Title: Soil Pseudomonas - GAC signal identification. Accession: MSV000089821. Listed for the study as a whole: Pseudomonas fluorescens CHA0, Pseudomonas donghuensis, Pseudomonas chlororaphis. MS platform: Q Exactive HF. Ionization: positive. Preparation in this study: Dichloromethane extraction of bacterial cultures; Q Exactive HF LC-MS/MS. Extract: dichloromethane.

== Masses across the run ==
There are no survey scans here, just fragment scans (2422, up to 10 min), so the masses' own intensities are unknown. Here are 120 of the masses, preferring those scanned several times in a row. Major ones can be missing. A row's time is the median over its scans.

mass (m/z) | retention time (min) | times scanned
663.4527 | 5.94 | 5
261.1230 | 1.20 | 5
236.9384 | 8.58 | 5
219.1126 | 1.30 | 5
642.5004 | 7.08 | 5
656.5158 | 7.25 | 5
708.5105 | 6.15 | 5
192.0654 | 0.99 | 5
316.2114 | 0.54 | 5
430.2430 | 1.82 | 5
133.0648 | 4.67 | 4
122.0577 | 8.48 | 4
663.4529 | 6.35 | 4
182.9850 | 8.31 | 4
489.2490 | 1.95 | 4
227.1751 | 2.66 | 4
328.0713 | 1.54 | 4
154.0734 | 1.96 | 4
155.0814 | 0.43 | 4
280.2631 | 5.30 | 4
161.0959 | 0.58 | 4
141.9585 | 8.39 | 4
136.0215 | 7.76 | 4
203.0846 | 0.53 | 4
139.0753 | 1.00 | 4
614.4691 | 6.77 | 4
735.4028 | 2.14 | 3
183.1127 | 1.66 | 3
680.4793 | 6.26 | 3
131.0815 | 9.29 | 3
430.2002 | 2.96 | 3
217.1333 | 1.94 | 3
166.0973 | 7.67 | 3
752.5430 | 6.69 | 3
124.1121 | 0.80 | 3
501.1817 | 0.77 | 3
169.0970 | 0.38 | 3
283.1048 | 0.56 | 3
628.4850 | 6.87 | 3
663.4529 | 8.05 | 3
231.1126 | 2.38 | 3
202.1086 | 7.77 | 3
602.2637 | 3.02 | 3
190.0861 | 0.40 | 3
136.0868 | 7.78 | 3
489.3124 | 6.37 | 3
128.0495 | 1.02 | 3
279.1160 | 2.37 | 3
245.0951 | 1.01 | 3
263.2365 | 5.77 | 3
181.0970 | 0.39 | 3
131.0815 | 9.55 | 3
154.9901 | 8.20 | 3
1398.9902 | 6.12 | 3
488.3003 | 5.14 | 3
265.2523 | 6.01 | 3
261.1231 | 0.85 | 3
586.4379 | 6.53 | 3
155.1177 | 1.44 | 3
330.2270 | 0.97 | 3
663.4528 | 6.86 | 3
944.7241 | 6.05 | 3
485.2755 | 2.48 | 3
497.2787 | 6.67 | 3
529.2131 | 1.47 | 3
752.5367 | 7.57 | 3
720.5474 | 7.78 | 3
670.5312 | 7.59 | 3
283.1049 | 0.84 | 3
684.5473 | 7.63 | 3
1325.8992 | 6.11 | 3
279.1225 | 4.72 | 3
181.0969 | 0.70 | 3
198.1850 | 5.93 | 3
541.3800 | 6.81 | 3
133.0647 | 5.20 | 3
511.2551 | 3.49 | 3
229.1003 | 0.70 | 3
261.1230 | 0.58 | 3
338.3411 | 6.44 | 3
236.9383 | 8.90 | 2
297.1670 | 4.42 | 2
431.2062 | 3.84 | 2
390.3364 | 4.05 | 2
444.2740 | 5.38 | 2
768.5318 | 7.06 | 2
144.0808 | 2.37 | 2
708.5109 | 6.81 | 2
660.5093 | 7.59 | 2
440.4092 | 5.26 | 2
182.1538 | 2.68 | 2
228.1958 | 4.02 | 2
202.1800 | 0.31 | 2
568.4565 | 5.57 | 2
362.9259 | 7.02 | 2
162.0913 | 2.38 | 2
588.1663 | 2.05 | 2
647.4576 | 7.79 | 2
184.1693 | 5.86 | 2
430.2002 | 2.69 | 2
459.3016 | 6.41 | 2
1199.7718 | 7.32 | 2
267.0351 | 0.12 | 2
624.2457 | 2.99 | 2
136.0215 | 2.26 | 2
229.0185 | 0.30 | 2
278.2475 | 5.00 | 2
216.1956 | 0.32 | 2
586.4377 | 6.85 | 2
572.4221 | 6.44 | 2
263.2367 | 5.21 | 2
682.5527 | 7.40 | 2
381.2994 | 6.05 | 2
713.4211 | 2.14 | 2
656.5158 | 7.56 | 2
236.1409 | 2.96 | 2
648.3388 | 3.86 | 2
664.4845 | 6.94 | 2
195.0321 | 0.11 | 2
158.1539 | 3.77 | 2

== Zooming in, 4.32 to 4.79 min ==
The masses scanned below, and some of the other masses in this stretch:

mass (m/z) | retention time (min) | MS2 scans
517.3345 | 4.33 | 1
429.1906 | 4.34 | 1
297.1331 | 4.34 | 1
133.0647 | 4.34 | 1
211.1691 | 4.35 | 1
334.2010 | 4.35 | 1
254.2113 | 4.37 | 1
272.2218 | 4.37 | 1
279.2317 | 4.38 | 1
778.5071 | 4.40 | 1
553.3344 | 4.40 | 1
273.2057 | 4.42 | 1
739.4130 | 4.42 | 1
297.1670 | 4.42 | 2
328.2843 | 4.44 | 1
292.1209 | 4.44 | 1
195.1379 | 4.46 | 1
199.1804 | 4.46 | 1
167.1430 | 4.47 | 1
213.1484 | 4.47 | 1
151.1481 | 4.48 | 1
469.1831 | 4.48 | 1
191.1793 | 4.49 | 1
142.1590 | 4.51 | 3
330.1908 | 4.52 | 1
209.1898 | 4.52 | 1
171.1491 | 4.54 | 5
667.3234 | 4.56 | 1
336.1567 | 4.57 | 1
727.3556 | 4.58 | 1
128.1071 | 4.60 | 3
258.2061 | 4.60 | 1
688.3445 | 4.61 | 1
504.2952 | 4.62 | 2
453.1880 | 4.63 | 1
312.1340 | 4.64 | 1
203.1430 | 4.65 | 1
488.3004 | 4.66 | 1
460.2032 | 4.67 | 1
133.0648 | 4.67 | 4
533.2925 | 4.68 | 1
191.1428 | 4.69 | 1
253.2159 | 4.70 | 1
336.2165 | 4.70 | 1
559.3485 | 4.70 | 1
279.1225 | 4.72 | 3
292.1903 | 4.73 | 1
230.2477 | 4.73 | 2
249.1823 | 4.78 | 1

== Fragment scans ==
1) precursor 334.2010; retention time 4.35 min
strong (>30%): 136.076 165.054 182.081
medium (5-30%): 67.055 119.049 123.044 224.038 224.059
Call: Likely formula C19H27NO4 ([M+H]+, ion C19H28NO4+).
Assigned peaks: 67.055: C5H7+; 119.049: C8H7O+; 123.044: C7H7O2+; 136.076: C8H10NO+; 165.054: C9H9O3+; 182.081: C9H12NO3+

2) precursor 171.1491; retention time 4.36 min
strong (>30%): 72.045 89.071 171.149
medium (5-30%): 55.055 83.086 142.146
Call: Likely formula C9H18N2O ([M+H]+, ion C9H19N2O+).
Chance of each structure for C9H18N2O [M+H]+: 3-Cyclohexyl-1,1-dimethylurea, CN(C)C(=O)NC1CCCCC1 28%; something else 72%
Assigned peaks: 55.055: C4H7+; 72.045: C3H6NO+; 83.086: C6H11+; 89.071: C3H9N2O+; 171.149: C9H19N2O+ precursor

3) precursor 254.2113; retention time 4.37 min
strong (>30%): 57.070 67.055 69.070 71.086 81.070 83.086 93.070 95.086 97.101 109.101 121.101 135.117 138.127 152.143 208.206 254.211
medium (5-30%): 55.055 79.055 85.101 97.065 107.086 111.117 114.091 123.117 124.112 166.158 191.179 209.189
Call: Ion formula C15H28NO2+; adduct and structure open.
Assigned peaks: 55.055: C4H7+; 57.070: C4H9+; 67.055: C5H7+; 69.070: C5H9+; 71.086: C5H11+; 79.055: C6H7+; 81.070: C6H9+; 83.086: C6H11+; 85.101: C6H13+; 93.070: C7H9+; 95.086: C7H11+; 97.065: C6H9O+; 97.101: C7H13+; 107.086: C8H11+; 109.101: C8H13+; 111.117: C8H15+; 114.091: C6H12NO+; 121.101: C9H13+; 123.117: C9H15+; 124.112: C8H14N+; 135.117: C10H15+; 138.127: C9H16N+; 152.143: C10H18N+; 166.158: C11H20N+; 191.179: C14H23+; 208.206: C14H26N+; 254.211: C15H28NO2+ precursor

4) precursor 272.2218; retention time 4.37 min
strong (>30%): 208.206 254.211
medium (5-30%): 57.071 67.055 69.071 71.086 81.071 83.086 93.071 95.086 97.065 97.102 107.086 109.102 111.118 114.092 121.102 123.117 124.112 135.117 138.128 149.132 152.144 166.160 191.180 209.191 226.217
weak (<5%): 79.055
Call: Likely formula C15H29NO3 ([M+H]+, ion C15H30NO3+).
Chance of each structure for C15H29NO3 [M+H]+: 15-amino-15-oxopentadecanoic acid, NC(=O)CCCCCCCCCCCCCC(=O)O (in silico) 16%; something else 84%
Assigned peaks: 57.071: C4H9+; 67.055: C5H7+; 69.071: C5H9+; 71.086: C5H11+; 79.055: C6H7+; 81.071: C6H9+; 83.086: C6H11+; 93.071: C7H9+; 95.086: C7H11+; 97.065: C6H9O+; 97.102: C7H13+; 107.086: C8H11+; 109.102: C8H13+; 111.118: C8H15+; 114.092: C6H12NO+; 121.102: C9H13+; 123.117: C9H15+; 124.112: C8H14N+; 135.117: C10H15+; 138.128: C9H16N+; 149.132: C11H17+; 152.144: C10H18N+; 166.160: C11H20N+; 191.180: C14H23+; 208.206: C14H26N+; 209.191: C14H25O+; 226.217: C14H28NO+; 254.211: C15H28NO2+

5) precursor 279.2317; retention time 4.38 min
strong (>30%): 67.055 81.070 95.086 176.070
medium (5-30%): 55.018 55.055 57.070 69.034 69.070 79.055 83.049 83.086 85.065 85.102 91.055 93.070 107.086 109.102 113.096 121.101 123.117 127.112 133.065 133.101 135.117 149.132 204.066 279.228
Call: Ion formula C18H31O2+; adduct and structure open.
Assigned peaks: 55.018: C3H3O+; 55.055: C4H7+; 57.070: C4H9+; 67.055: C5H7+; 69.034: C4H5O+; 69.070: C5H9+; 79.055: C6H7+; 81.070: C6H9+; 83.049: C5H7O+; 83.086: C6H11+; 85.065: C5H9O+; 85.102: C6H13+; 91.055: C7H7+; 93.070: C7H9+; 95.086: C7H11+; 107.086: C8H11+; 109.102: C8H13+; 113.096: C7H13O+; 121.101: C9H13+; 123.117: C9H15+; 127.112: C8H15O+; 133.065: C9H9O+; 133.101: C10H13+; 135.117: C10H15+; 149.132: C11H17+

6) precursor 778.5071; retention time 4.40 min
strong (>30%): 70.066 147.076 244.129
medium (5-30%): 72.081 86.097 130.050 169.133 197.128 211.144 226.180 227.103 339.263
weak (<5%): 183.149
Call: Small ions: 169.133 C9H17N2O+, 147.076 C5H11N2O3+, 130.050 C5H8NO3+, 86.097 C5H12N+, 72.081 C4H10N+, 70.066 C4H8N+. Possible markers: 86.097 (leucine or isoleucine immonium), 70.066 (proline immonium). No confident formula. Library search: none.

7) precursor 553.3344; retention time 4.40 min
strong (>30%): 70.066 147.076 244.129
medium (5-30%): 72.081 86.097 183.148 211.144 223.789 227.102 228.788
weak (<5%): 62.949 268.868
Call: [M+H]+ of C26H44N6O7; a weak lead is CC(C)CC(N)C(=O)N1CCCC1C(=O)NC(C(=O)N1CCCC1C(=O)NC(CCC(N)=O)C(=O)O)C(C)C or something close to it.
Assigned peaks: 70.066: C4H8N+; 72.081: C4H10N+; 86.097: C5H12N+; 147.076: C5H11N2O3+; 211.144: C11H19N2O2+; 244.129: C10H18N3O4+

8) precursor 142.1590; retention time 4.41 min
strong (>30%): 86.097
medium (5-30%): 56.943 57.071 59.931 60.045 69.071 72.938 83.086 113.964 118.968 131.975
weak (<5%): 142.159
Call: Ion formula C9H20N+; adduct and structure open.
Assigned peaks: 57.071: C4H9+; 69.071: C5H9+; 83.086: C6H11+; 86.097: C5H12N+; 142.159: C9H20N+ precursor

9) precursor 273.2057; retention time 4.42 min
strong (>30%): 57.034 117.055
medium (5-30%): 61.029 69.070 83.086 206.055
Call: Likely formula C15H28O4 ([M+H]+, ion C15H29O4+).
Chance of each structure for C15H28O4 [M+H]+: (2-nonyl-1,3-dioxolan-4-yl)methyl acetate, CCCCCCCCCC1OCC(COC(C)=O)O1 43%; something else 57%
Assigned peaks: 57.034: C3H5O+; 61.029: C2H5O2+; 69.070: C5H9+; 83.086: C6H11+; 117.055: C5H9O3+

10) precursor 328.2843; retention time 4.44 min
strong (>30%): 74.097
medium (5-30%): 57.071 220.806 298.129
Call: Ion formula C19H38NO3+; adduct and structure open.
Assigned peaks: 57.071: C4H9+; 74.097: C4H12N+

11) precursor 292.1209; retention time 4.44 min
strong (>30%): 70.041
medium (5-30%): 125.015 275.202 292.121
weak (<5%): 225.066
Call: Likely Uniconazole, CC(C)(C)C(O)C(=Cc1ccc(Cl)cc1)n1cncn1 (C15H18ClN3O, [M+H]+).
Chance of each structure for C15H18ClN3O [M+H]+: Uniconazole, CC(C)(C)C(O)C(=Cc1ccc(Cl)cc1)n1cncn1 71%; something else 29%
Assigned peaks: 125.015: C7H6Cl+ chlorobenzyl; 292.121: C15H19ClN3O+ precursor

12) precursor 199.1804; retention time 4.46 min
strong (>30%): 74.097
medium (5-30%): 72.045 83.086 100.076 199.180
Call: Likely formula C11H22N2O ([M+H]+, ion C11H23N2O+).
Chance of each structure for C11H22N2O [M+H]+: 3-cyclohexyl-1,1-diethylurea, CCN(CC)C(=O)NC1CCCCC1 20%; something else 80%
Assigned peaks: 72.045: C3H6NO+; 74.097: C4H12N+; 83.086: C6H11+; 100.076: C5H10NO+; 199.180: C11H23N2O+ precursor

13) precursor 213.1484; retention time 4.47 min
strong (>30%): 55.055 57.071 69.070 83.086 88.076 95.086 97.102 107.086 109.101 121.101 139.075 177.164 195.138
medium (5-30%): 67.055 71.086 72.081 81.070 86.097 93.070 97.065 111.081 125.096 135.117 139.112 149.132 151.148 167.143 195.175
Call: Mass differences fit H2O to 195.138, CH2O2 to 167.143, CH2O2 + H2O to 149.132. Small ions: 151.148 C11H19+, 149.132 C11H17+, 139.112 C9H15O+, 135.117 C10H15+, 125.096 C8H13O+, 121.101 C9H13+, 111.081 C7H11O+, 109.101 C8H13+, 107.086 C8H11+, 97.102 C7H13+, 97.065 C6H9O+, 95.086 C7H11+, 93.070 C7H9+, 83.086 C6H11+, 81.070 C6H9+, 71.086 C5H11+, 69.070 C5H9+, 67.055 C5H7+. No confident formula. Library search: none.

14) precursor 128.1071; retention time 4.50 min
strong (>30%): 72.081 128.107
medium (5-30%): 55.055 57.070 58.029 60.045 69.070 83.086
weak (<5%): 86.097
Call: Ion formula C7H14NO+; adduct and structure open.
Assigned peaks: 55.055: C4H7+; 57.070: C4H9+; 58.029: C2H4NO+; 60.045: C2H6NO+; 69.070: C5H9+; 72.081: C4H10N+; 83.086: C6H11+; 86.097: C5H12N+; 128.107: C7H14NO+ precursor

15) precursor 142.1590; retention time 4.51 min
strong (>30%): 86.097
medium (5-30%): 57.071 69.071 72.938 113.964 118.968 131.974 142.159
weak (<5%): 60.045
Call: Ion formula C9H20N+; adduct and structure open.
Assigned peaks: 57.071: C4H9+; 69.071: C5H9+; 86.097: C5H12N+; 142.159: C9H20N+ precursor

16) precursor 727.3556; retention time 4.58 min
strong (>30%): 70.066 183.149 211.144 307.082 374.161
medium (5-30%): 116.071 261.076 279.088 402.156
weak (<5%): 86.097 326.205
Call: Small ions: 116.071 C5H10NO2+, 70.066 C4H8N+. Possible markers: 70.066 (proline immonium). No confident formula. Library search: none.

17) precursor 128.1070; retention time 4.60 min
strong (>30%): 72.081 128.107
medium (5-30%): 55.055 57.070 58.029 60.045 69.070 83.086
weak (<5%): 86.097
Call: Ion formula C7H14NO+; adduct and structure open.
Assigned peaks: 55.055: C4H7+; 57.070: C4H9+; 58.029: C2H4NO+; 60.045: C2H6NO+; 69.070: C5H9+; 72.081: C4H10N+; 83.086: C6H11+; 86.097: C5H12N+; 128.107: C7H14NO+ precursor

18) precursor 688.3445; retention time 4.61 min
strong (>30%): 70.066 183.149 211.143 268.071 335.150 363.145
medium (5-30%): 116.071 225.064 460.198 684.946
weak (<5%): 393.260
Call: Ion formula probably C36H46N7O7+.
Assigned peaks: 70.066: C4H8N+; 116.071: C5H10NO2+; 183.149: C10H19N2O+; 211.143: C11H19N2O2+; 268.071: C14H10N3O3+; 335.150: C18H23O6+; 393.260: C18H37N2O7+; 460.198: C25H26N5O4+

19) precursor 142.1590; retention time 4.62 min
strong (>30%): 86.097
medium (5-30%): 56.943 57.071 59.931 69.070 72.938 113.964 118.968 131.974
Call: Ion formula C9H20N+; adduct and structure open.
Assigned peaks: 57.071: C4H9+; 69.070: C5H9+; 86.097: C5H12N+

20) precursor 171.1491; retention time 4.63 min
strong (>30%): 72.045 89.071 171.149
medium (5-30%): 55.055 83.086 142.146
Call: Likely formula C9H18N2O ([M+H]+, ion C9H19N2O+).
Chance of each structure for C9H18N2O [M+H]+: 3-Cyclohexyl-1,1-dimethylurea, CN(C)C(=O)NC1CCCCC1 28%; something else 72%
Assigned peaks: 55.055: C4H7+; 72.045: C3H6NO+; 83.086: C6H11+; 89.071: C3H9N2O+; 171.149: C9H19N2O+ precursor

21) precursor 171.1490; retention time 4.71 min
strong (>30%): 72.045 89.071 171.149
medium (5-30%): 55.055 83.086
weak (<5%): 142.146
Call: Likely formula C9H18N2O ([M+H]+, ion C9H19N2O+).
Chance of each structure for C9H18N2O [M+H]+: 3-Cyclohexyl-1,1-dimethylurea, CN(C)C(=O)NC1CCCCC1 28%; something else 72%
Assigned peaks: 55.055: C4H7+; 72.045: C3H6NO+; 83.086: C6H11+; 89.071: C3H9N2O+; 171.149: C9H19N2O+ precursor

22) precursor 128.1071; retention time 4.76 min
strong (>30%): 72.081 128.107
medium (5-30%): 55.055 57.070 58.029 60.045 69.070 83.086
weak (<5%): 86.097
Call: Ion formula C7H14NO+; adduct and structure open.
Assigned peaks: 55.055: C4H7+; 57.070: C4H9+; 58.029: C2H4NO+; 60.045: C2H6NO+; 69.070: C5H9+; 72.081: C4H10N+; 83.086: C6H11+; 86.097: C5H12N+; 128.107: C7H14NO+ precursor

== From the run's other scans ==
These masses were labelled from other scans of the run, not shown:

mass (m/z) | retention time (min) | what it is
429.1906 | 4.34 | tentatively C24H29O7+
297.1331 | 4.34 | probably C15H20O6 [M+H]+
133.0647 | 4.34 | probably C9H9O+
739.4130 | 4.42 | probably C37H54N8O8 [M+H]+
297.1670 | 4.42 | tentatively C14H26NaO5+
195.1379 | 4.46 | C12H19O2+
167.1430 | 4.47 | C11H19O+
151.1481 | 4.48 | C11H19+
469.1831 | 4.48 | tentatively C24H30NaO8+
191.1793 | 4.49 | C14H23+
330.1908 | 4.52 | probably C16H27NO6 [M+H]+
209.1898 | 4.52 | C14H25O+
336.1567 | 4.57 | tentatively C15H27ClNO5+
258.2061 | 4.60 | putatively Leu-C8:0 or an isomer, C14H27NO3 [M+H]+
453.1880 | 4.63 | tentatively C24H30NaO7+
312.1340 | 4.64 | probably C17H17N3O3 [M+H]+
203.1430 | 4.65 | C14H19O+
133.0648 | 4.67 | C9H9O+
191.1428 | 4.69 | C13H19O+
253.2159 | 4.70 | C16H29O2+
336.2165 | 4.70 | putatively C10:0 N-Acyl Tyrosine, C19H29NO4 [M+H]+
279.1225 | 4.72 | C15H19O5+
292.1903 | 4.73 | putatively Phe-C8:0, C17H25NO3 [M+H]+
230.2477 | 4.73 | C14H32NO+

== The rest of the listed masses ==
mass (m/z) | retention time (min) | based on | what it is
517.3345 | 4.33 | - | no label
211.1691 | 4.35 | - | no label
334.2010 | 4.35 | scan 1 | probably C19H27NO4 [M+H]+
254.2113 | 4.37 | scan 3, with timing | probably [M+H-H2O]+ of the molecule that gives 272.2218 (C15H29NO3)
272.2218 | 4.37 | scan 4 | probably C15H29NO3 [M+H]+
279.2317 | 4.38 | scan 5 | C18H31O2+
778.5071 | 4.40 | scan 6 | no label
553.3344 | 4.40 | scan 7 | tentatively CC(C)CC(N)C(=O)N1CCCC1C(=O)NC(C(=O)N1CCCC1C(=O)NC(CCC(N)=O)C(=O)O)C(C)C or an isomer, C26H44N6O7 [M+H]+
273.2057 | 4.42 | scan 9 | probably C15H28O4 [M+H]+
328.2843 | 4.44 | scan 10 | C19H38NO3+
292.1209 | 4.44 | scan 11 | likely Uniconazole, C15H18ClN3O [M+H]+
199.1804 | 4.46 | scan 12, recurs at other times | probably C11H22N2O [M+H]+ (perhaps background, or a peak's tail)
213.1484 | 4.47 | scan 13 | no label
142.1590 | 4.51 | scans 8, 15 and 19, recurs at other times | C9H20N+ (perhaps background, or a peak's tail)
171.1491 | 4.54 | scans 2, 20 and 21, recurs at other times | probably C9H18N2O [M+H]+ (perhaps background, or a peak's tail)
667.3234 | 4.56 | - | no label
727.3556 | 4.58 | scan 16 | no label
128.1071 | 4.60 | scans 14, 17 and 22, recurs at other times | C7H14NO+ (perhaps background, or a peak's tail)
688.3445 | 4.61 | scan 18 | tentatively C36H46N7O7+
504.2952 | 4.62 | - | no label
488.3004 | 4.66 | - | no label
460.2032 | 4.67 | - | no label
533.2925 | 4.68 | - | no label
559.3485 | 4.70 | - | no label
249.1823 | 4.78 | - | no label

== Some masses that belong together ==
- At 4.37 min, 2 masses probably come from one molecule, C15H29NO3: 272.2218 [M+H]+ and 254.2113 [M+H-H2O]+.